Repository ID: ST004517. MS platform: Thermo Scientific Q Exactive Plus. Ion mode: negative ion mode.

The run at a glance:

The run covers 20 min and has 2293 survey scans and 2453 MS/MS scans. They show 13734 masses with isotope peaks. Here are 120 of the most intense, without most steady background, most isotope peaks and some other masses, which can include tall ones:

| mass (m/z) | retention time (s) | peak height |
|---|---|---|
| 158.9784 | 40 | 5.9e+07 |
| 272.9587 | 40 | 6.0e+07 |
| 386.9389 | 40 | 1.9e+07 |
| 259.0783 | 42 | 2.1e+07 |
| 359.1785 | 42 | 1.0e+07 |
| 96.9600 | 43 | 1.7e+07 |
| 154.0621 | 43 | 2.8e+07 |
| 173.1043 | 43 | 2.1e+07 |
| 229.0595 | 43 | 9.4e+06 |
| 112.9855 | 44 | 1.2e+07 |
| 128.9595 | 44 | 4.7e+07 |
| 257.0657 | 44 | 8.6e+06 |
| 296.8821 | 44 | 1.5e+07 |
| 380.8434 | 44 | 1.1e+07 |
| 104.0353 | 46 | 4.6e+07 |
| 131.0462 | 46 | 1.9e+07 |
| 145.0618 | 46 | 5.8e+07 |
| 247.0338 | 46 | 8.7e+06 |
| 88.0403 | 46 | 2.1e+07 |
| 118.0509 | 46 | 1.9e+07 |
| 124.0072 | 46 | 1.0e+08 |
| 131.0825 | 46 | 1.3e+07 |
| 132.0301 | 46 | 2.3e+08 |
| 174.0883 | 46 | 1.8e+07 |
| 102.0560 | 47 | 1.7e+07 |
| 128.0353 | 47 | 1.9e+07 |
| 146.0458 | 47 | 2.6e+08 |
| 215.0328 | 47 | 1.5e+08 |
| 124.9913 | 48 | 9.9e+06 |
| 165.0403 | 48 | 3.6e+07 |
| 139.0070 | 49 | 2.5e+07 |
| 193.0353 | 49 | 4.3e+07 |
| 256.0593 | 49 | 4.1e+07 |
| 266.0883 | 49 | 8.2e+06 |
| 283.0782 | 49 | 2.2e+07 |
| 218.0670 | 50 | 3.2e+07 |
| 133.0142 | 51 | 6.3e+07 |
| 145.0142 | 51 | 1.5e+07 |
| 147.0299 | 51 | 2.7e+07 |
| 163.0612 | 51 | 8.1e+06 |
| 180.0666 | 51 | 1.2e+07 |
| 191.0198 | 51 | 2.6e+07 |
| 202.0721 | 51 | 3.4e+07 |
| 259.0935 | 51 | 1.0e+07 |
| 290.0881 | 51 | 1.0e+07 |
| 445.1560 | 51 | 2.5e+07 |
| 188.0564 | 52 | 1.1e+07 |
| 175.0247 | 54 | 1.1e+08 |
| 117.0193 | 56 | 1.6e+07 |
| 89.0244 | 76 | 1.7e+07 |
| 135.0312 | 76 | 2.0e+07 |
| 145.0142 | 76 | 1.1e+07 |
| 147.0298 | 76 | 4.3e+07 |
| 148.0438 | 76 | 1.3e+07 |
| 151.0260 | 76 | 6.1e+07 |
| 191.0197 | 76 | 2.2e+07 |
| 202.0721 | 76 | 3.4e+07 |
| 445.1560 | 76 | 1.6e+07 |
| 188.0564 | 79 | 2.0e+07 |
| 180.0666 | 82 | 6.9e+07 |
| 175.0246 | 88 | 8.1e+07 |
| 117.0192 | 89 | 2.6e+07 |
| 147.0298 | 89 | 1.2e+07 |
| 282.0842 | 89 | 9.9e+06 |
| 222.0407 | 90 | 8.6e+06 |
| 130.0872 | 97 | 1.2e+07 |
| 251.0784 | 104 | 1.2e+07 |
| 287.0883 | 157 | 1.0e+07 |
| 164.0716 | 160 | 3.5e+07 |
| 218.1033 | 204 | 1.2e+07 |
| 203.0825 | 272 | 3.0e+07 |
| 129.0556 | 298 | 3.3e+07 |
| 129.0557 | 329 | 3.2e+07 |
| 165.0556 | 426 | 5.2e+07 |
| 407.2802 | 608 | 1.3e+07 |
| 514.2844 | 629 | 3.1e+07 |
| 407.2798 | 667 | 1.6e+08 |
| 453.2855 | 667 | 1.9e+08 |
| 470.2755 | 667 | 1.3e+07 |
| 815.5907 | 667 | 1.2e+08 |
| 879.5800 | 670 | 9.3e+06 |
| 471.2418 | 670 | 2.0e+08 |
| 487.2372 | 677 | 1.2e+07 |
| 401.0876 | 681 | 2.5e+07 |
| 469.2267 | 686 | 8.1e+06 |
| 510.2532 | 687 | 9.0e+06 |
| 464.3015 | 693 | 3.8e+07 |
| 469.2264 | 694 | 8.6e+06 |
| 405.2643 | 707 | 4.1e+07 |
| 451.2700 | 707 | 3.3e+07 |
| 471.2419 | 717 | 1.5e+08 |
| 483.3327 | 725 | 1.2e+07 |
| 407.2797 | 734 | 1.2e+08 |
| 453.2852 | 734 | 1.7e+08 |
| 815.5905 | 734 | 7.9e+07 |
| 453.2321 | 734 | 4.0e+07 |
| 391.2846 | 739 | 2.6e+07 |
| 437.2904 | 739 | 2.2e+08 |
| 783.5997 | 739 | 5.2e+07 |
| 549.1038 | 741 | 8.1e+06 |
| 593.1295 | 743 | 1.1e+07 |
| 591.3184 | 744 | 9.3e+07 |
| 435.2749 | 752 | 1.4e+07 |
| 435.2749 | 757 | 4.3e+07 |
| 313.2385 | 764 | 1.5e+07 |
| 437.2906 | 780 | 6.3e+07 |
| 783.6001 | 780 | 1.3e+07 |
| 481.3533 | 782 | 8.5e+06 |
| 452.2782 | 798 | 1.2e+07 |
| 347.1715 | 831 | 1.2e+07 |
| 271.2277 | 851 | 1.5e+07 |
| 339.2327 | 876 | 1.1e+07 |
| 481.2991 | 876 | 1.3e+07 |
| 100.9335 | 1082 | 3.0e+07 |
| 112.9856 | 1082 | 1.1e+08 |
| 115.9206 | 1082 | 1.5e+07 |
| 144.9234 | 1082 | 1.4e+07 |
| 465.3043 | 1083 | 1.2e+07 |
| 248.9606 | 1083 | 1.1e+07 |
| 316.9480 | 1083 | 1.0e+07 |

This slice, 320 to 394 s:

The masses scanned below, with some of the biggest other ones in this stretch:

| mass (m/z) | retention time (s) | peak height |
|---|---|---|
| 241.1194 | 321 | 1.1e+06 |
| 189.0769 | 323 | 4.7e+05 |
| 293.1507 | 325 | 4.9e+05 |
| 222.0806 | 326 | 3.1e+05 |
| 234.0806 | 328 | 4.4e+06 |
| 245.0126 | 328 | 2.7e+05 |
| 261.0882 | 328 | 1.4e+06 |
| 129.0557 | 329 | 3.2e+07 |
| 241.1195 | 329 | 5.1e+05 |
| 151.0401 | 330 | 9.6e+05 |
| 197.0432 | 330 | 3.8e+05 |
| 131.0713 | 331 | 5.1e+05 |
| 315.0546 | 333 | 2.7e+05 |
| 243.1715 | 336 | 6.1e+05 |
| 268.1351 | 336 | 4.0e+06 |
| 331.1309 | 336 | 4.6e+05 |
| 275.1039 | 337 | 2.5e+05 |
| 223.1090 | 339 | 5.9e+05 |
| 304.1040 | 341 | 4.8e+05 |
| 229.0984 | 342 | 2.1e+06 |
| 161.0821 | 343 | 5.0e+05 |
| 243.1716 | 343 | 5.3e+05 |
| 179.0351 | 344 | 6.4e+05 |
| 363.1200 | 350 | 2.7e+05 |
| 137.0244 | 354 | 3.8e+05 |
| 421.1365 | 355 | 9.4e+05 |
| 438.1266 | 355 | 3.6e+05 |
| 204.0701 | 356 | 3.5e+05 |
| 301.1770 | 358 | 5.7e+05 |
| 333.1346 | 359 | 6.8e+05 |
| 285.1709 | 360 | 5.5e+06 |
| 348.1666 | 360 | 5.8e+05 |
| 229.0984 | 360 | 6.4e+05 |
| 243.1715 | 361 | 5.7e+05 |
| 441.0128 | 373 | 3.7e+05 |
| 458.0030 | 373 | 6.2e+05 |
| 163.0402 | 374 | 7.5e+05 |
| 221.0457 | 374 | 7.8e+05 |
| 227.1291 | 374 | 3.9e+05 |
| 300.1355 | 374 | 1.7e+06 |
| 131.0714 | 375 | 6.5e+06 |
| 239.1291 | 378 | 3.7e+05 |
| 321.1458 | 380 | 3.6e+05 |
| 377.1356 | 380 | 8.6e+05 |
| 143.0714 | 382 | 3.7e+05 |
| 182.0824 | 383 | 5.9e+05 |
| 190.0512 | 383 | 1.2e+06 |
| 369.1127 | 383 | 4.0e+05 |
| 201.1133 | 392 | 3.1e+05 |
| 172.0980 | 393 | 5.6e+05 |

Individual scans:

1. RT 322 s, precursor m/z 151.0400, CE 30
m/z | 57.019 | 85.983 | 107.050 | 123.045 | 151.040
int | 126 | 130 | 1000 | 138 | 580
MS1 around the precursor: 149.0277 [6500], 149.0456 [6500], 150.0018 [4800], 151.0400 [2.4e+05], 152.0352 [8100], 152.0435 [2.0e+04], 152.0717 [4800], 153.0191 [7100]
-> Ion C8H7O3-, likely [M-H]- of C8H8O3; structure open. Confidence 0.99.
Candidates for C8H8O3 [M-H]-, with the chance of each: 4-hydroxyphenylacetic acid, O=C(O)Cc1ccc(O)cc1 39%; Tetrahydrophthalic anhydride, O=C1OC(=O)C2CC=CCC12 8%; not listed 53%

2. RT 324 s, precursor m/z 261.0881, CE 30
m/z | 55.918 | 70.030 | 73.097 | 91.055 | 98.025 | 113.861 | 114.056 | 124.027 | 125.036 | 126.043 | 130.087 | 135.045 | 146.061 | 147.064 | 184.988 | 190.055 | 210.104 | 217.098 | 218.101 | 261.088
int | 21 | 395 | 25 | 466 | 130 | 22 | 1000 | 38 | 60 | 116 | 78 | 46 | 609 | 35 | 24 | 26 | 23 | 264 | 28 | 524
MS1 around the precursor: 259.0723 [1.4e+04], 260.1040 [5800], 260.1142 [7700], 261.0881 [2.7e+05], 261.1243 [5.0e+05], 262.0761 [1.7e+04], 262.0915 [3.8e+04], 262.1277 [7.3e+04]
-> The ion is C13H13N2O4-. Confidence 1.00. Likely class: Carboxylic acids and derivatives.

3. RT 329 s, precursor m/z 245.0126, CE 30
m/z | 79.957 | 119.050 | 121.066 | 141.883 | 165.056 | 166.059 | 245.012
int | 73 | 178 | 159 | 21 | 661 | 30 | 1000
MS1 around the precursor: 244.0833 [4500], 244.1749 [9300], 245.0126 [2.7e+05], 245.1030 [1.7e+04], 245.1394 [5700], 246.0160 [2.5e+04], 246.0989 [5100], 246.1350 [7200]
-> Ion C9H9O6S-, likely [M-H]- of C9H10O6S; structure open. Confidence 0.99.
Candidates for C9H10O6S [M-H]-, with the chance of each: 2-[4-(sulfooxy)phenyl]propanoic acid, CC(C(=O)O)c1ccc(OS(=O)(=O)O)cc1 13%; 3-[4-(sulfooxy)phenyl]propanoic acid, O=C(O)CCc1ccc(OS(=O)(=O)O)cc1 12%; 3-(3-Hydroxyphenyl)propionic acid sulfate, O=C(O)CCc1cccc(OS(=O)(=O)O)c1 11%; not listed 64%

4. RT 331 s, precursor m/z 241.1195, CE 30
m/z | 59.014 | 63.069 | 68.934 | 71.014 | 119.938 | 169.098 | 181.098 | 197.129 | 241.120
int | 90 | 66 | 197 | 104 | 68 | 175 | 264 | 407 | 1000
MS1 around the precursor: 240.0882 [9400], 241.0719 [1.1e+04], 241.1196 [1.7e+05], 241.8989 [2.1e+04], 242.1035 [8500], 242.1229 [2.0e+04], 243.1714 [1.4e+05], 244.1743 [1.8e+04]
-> The ion is C11H17N2O4-. Confidence 1.00.

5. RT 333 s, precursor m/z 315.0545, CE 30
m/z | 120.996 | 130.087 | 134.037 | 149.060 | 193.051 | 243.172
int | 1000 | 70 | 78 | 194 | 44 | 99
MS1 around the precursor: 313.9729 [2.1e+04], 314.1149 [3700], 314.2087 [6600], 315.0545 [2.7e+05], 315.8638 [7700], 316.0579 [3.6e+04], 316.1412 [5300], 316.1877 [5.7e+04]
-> Ion C13H15O7S-, likely [M-H]- of C13H16O7S; structure open. Confidence 0.96.
Candidates for C13H16O7S [M-H]-, with the chance of each: COc1cc(C(CC(=O)O)SCC(O)C(=O)O)ccc1O (in silico) 16%; not listed 84%

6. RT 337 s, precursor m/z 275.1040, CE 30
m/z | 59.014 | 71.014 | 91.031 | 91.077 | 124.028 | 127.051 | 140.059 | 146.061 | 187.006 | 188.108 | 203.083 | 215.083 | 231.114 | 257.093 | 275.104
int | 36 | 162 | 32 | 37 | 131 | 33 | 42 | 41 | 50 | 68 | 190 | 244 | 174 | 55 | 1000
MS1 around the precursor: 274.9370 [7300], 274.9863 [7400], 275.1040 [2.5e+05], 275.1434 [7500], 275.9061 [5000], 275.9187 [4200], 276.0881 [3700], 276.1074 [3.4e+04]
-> The ion is C14H15N2O4-. Confidence 1.00. Likely class: Carboxylic acids and derivatives.

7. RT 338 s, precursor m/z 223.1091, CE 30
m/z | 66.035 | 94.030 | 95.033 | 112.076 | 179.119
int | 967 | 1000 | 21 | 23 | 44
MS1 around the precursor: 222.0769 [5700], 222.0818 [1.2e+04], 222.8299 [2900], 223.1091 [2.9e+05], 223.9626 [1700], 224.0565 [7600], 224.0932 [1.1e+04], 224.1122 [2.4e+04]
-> Ion C11H15N2O3-, likely [M-H]- of C11H16N2O3; structure open. Confidence 0.98.
Candidates for C11H16N2O3 [M-H]-, with the chance of each: 2-amino-6-(2-formylpyrrol-1-yl)hexanoic acid, NC(CCCCn1cccc1C=O)C(=O)O 11%; not listed 89%

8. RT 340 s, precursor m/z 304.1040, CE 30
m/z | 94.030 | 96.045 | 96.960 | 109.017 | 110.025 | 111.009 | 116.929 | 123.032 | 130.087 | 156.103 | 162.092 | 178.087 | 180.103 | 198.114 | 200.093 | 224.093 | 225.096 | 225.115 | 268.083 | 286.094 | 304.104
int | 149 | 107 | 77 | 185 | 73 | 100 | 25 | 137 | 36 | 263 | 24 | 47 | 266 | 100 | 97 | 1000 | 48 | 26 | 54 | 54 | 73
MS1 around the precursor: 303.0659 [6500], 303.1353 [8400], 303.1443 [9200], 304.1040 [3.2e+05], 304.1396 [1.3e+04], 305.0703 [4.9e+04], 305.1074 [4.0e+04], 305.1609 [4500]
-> Assigned ions: 224.093 C11H14NO4-, 180.103 C10H14NO2-. Ion C12H18NO8-, likely [M-H]- of C12H19NO8; structure open. Confidence 0.97. Likely class: Carboxylic acids and derivatives.
Candidates for C12H19NO8 [M-H]-, with the chance of each: CC(C)CC(NC(=O)C(O)(CC(=O)O)CC(=O)O)C(=O)O (in silico) 7%; CCC(C)C(NC(=O)C(O)(CC(=O)O)CC(=O)O)C(=O)O (in silico) 5%; CCC(C)C(NC(=O)CC(O)(CC(=O)O)C(=O)O)C(=O)O (in silico) 4%; not listed 84%

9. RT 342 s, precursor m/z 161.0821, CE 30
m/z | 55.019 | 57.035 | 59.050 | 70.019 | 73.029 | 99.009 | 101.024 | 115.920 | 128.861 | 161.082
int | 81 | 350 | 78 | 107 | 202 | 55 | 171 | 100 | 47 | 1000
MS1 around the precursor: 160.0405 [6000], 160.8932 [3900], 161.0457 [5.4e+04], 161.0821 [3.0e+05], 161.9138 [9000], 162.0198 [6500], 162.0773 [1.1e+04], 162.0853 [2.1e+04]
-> The ion is C7H13O4-. Confidence 0.98.

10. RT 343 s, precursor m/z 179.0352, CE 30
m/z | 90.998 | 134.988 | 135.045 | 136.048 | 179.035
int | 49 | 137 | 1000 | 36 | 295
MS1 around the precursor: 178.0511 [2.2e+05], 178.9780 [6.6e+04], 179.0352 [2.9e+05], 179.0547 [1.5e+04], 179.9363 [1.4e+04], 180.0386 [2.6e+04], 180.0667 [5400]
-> Ion C9H7O4-, likely [M-H]- of C9H8O4; structure open. Confidence 0.99.

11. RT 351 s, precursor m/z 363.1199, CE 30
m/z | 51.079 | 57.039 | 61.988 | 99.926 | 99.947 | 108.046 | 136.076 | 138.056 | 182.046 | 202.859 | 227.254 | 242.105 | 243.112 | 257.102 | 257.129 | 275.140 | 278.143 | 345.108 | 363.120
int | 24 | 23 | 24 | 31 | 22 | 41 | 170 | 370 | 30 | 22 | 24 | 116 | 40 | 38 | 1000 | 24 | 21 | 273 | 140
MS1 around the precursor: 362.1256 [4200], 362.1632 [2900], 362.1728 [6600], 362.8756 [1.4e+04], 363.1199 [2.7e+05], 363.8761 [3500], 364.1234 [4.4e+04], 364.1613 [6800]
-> Best ion formula, uncertain: C17H19N2O7-. Confidence 0.57.

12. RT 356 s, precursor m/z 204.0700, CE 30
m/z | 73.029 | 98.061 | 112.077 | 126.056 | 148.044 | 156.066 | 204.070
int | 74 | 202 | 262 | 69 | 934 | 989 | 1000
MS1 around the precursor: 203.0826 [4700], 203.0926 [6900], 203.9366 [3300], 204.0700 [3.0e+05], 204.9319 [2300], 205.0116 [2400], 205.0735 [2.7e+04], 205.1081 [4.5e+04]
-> Assigned product ions: 156.066 C7H10NO3-, 148.044 C5H10NO2S-, 112.077 C6H10NO-. The ion is C8H14NO3S-. Confidence 1.00. Likely class: Carboxylic acids and derivatives.

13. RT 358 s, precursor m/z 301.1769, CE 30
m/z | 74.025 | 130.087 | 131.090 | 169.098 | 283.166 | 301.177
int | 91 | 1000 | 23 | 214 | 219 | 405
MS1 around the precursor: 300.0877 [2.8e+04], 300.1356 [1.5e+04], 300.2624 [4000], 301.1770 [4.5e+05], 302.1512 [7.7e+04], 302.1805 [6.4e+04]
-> Ion C14H25N2O5-, likely [M-H]- of C14H26N2O5; structure open. Confidence 1.00. Likely class: Carboxylic acids and derivatives.

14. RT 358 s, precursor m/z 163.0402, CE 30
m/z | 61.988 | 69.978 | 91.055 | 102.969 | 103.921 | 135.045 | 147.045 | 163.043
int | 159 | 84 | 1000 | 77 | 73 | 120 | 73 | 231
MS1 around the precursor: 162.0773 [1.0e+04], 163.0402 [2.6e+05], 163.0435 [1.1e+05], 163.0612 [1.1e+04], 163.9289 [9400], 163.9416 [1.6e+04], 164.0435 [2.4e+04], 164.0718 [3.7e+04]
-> Fragment formulas: 135.045 C8H7O2-, 91.055 C7H7-. The ion is C9H7O3-. Confidence 1.00.

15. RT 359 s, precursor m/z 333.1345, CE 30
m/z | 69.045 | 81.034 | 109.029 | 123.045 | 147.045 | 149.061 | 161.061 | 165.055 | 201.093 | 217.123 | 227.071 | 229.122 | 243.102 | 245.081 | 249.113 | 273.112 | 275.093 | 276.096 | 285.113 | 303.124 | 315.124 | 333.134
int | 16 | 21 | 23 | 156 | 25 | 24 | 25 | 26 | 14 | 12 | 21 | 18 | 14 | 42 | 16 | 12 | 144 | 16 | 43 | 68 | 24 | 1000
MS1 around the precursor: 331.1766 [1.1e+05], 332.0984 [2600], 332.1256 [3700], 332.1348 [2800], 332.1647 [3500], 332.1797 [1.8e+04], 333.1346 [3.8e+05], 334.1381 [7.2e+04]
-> Ion C18H21O6-, likely [M-H]- of C18H22O6; structure open. Confidence 0.98.
Candidates for C18H22O6 [M-H]-, with the chance of each: OCC(Cc1cc(O)cc(O)c1)C(CO)Cc1cc(O)cc(O)c1 (in silico) 16%; not listed 84%

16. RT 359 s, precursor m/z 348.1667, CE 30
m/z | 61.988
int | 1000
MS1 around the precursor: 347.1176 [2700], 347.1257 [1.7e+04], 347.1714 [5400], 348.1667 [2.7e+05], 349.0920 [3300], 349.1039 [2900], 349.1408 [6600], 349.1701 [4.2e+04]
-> The ion is C15H26NO8-. Confidence 0.90.

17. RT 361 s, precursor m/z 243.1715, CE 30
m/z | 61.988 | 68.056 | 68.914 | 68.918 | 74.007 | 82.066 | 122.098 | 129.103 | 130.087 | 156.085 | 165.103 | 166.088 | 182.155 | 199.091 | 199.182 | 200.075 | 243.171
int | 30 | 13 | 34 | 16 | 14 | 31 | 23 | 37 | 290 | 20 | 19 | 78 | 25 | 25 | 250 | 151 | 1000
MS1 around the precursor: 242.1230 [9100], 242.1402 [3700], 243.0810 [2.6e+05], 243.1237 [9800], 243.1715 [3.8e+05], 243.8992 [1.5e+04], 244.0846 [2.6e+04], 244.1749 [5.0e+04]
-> Fragments: 199.182 C11H23N2O-, 182.155 C11H20NO-, 166.088 C9H12NO2-, 130.087 C6H12NO2-, 129.103 C6H13N2O-, 82.066 C5H8N-. The ion is C12H23N2O3-. Confidence 1.00. Likely class: Carboxylic acids and derivatives.

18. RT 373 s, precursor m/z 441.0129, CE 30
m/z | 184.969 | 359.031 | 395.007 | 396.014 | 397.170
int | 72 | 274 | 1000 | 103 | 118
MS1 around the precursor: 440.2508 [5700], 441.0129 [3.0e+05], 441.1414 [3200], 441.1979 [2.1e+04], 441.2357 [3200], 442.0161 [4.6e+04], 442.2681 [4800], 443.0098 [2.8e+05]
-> The ion is C13H20Cl3O10-. Confidence 0.96. Likely class: Organooxygen compounds.

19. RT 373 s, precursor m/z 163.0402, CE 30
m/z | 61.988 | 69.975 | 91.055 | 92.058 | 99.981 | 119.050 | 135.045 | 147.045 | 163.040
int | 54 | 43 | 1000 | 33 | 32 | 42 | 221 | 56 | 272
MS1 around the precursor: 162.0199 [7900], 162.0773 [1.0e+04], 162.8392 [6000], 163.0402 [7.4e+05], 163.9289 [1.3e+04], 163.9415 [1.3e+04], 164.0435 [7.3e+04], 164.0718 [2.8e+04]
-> Ion C9H7O3-, likely [M-H]- of C9H8O3; structure open. Confidence 0.99.
Candidates for C9H8O3 [M-H]-, with the chance of each: Phenylpyruvic acid, O=C(O)C(=O)Cc1ccccc1 25%; hydroxy cinnamate, O=C(C=Cc1ccccc1)OO 4%; not listed 71%

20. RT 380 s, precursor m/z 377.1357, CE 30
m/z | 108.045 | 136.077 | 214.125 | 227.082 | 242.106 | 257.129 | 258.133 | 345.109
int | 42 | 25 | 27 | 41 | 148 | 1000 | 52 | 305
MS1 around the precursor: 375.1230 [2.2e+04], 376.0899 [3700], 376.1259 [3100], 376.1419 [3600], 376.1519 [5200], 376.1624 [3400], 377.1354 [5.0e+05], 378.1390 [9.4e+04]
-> Best ion formula, uncertain: C18H21N2O7-. Confidence 0.66.

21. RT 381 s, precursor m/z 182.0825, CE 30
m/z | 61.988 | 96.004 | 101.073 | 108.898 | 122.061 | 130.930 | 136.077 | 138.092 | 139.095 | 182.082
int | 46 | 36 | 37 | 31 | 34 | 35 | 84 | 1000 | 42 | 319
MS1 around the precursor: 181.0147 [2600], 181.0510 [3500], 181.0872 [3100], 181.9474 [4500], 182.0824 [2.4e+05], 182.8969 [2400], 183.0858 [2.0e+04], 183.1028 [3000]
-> Assigned product ions: 138.092 C8H12NO-, 136.077 C8H10NO-. The ion is C9H12NO3-. Confidence 1.00.

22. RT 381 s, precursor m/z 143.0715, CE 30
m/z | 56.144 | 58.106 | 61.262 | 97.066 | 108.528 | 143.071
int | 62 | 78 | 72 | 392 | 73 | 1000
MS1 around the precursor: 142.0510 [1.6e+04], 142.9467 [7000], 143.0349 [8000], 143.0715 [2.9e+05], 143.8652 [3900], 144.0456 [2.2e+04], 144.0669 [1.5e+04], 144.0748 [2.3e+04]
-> Best ion formula, uncertain: C7H11O3-. Another ion of the same compound would help confirm this. Confidence 0.73.

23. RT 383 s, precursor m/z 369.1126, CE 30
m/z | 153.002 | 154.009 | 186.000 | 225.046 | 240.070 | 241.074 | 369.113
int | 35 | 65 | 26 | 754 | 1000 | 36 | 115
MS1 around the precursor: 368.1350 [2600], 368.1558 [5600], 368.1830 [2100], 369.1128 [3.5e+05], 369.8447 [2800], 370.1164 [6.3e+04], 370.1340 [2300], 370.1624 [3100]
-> Best ion formula, uncertain: C16H21N2O6S-. Confidence 0.80.

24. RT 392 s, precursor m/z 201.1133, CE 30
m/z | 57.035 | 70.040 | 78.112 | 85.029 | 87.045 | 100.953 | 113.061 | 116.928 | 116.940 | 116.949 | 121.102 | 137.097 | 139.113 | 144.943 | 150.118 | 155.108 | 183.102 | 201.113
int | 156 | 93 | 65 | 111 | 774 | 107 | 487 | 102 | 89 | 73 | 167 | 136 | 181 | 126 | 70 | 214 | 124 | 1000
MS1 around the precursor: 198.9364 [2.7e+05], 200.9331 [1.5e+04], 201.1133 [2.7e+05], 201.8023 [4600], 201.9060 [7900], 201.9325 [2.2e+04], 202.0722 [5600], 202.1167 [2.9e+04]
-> The ion is C10H17O4-. Confidence 1.00. Likely class: Fatty Acyls.

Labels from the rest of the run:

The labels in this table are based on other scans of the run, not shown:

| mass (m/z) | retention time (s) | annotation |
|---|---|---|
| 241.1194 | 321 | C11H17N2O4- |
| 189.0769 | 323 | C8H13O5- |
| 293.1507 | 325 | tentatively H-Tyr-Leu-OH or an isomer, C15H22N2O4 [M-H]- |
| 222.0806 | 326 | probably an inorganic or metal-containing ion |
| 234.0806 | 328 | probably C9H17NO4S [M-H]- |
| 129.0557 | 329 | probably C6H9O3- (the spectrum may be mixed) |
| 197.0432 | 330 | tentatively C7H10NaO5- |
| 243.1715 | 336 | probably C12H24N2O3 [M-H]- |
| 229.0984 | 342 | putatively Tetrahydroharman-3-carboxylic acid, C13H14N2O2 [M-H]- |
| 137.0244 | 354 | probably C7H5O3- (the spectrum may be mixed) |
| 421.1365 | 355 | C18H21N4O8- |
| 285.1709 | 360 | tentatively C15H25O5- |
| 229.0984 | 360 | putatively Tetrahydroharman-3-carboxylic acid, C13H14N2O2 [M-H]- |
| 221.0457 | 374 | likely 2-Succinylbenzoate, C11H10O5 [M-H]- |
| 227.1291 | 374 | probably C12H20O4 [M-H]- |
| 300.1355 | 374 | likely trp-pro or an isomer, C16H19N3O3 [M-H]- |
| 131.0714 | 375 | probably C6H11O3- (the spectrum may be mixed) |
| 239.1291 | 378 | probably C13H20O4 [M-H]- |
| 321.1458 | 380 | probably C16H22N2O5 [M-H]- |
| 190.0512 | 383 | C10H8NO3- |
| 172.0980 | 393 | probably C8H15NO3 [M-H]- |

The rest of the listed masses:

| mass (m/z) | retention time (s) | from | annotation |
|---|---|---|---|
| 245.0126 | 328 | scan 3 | probably C9H10O6S [M-H]- |
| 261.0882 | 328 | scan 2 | C13H13N2O4- |
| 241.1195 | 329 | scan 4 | C11H17N2O4- |
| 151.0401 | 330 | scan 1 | probably C8H8O3 [M-H]- |
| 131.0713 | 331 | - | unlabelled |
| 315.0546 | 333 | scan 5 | probably C13H16O7S [M-H]- |
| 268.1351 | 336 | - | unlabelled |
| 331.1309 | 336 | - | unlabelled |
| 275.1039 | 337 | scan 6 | C14H15N2O4- |
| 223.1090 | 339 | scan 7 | probably C11H16N2O3 [M-H]- |
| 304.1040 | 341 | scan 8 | probably C12H19NO8 [M-H]- |
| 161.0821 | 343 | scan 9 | C7H13O4- |
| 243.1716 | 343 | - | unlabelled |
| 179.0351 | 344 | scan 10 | probably C9H8O4 [M-H]- |
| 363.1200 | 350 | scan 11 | tentatively C17H19N2O7- |
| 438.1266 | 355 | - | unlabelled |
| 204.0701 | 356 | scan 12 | C8H14NO3S- |
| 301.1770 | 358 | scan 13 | probably C14H26N2O5 [M-H]- |
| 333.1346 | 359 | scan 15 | probably C18H22O6 [M-H]- |
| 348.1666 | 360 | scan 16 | C15H26NO8- |
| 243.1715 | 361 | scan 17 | C12H23N2O3- |
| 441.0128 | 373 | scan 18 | C13H20Cl3O10- |
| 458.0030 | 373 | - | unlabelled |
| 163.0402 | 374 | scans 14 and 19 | probably C9H8O3 [M-H]- |
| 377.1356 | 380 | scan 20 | tentatively C18H21N2O7- |
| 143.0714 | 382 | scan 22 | tentatively C7H11O3- |
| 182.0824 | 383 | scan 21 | C9H12NO3- |
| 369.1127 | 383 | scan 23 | tentatively C16H21N2O6S- |
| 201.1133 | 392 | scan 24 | C10H17O4- |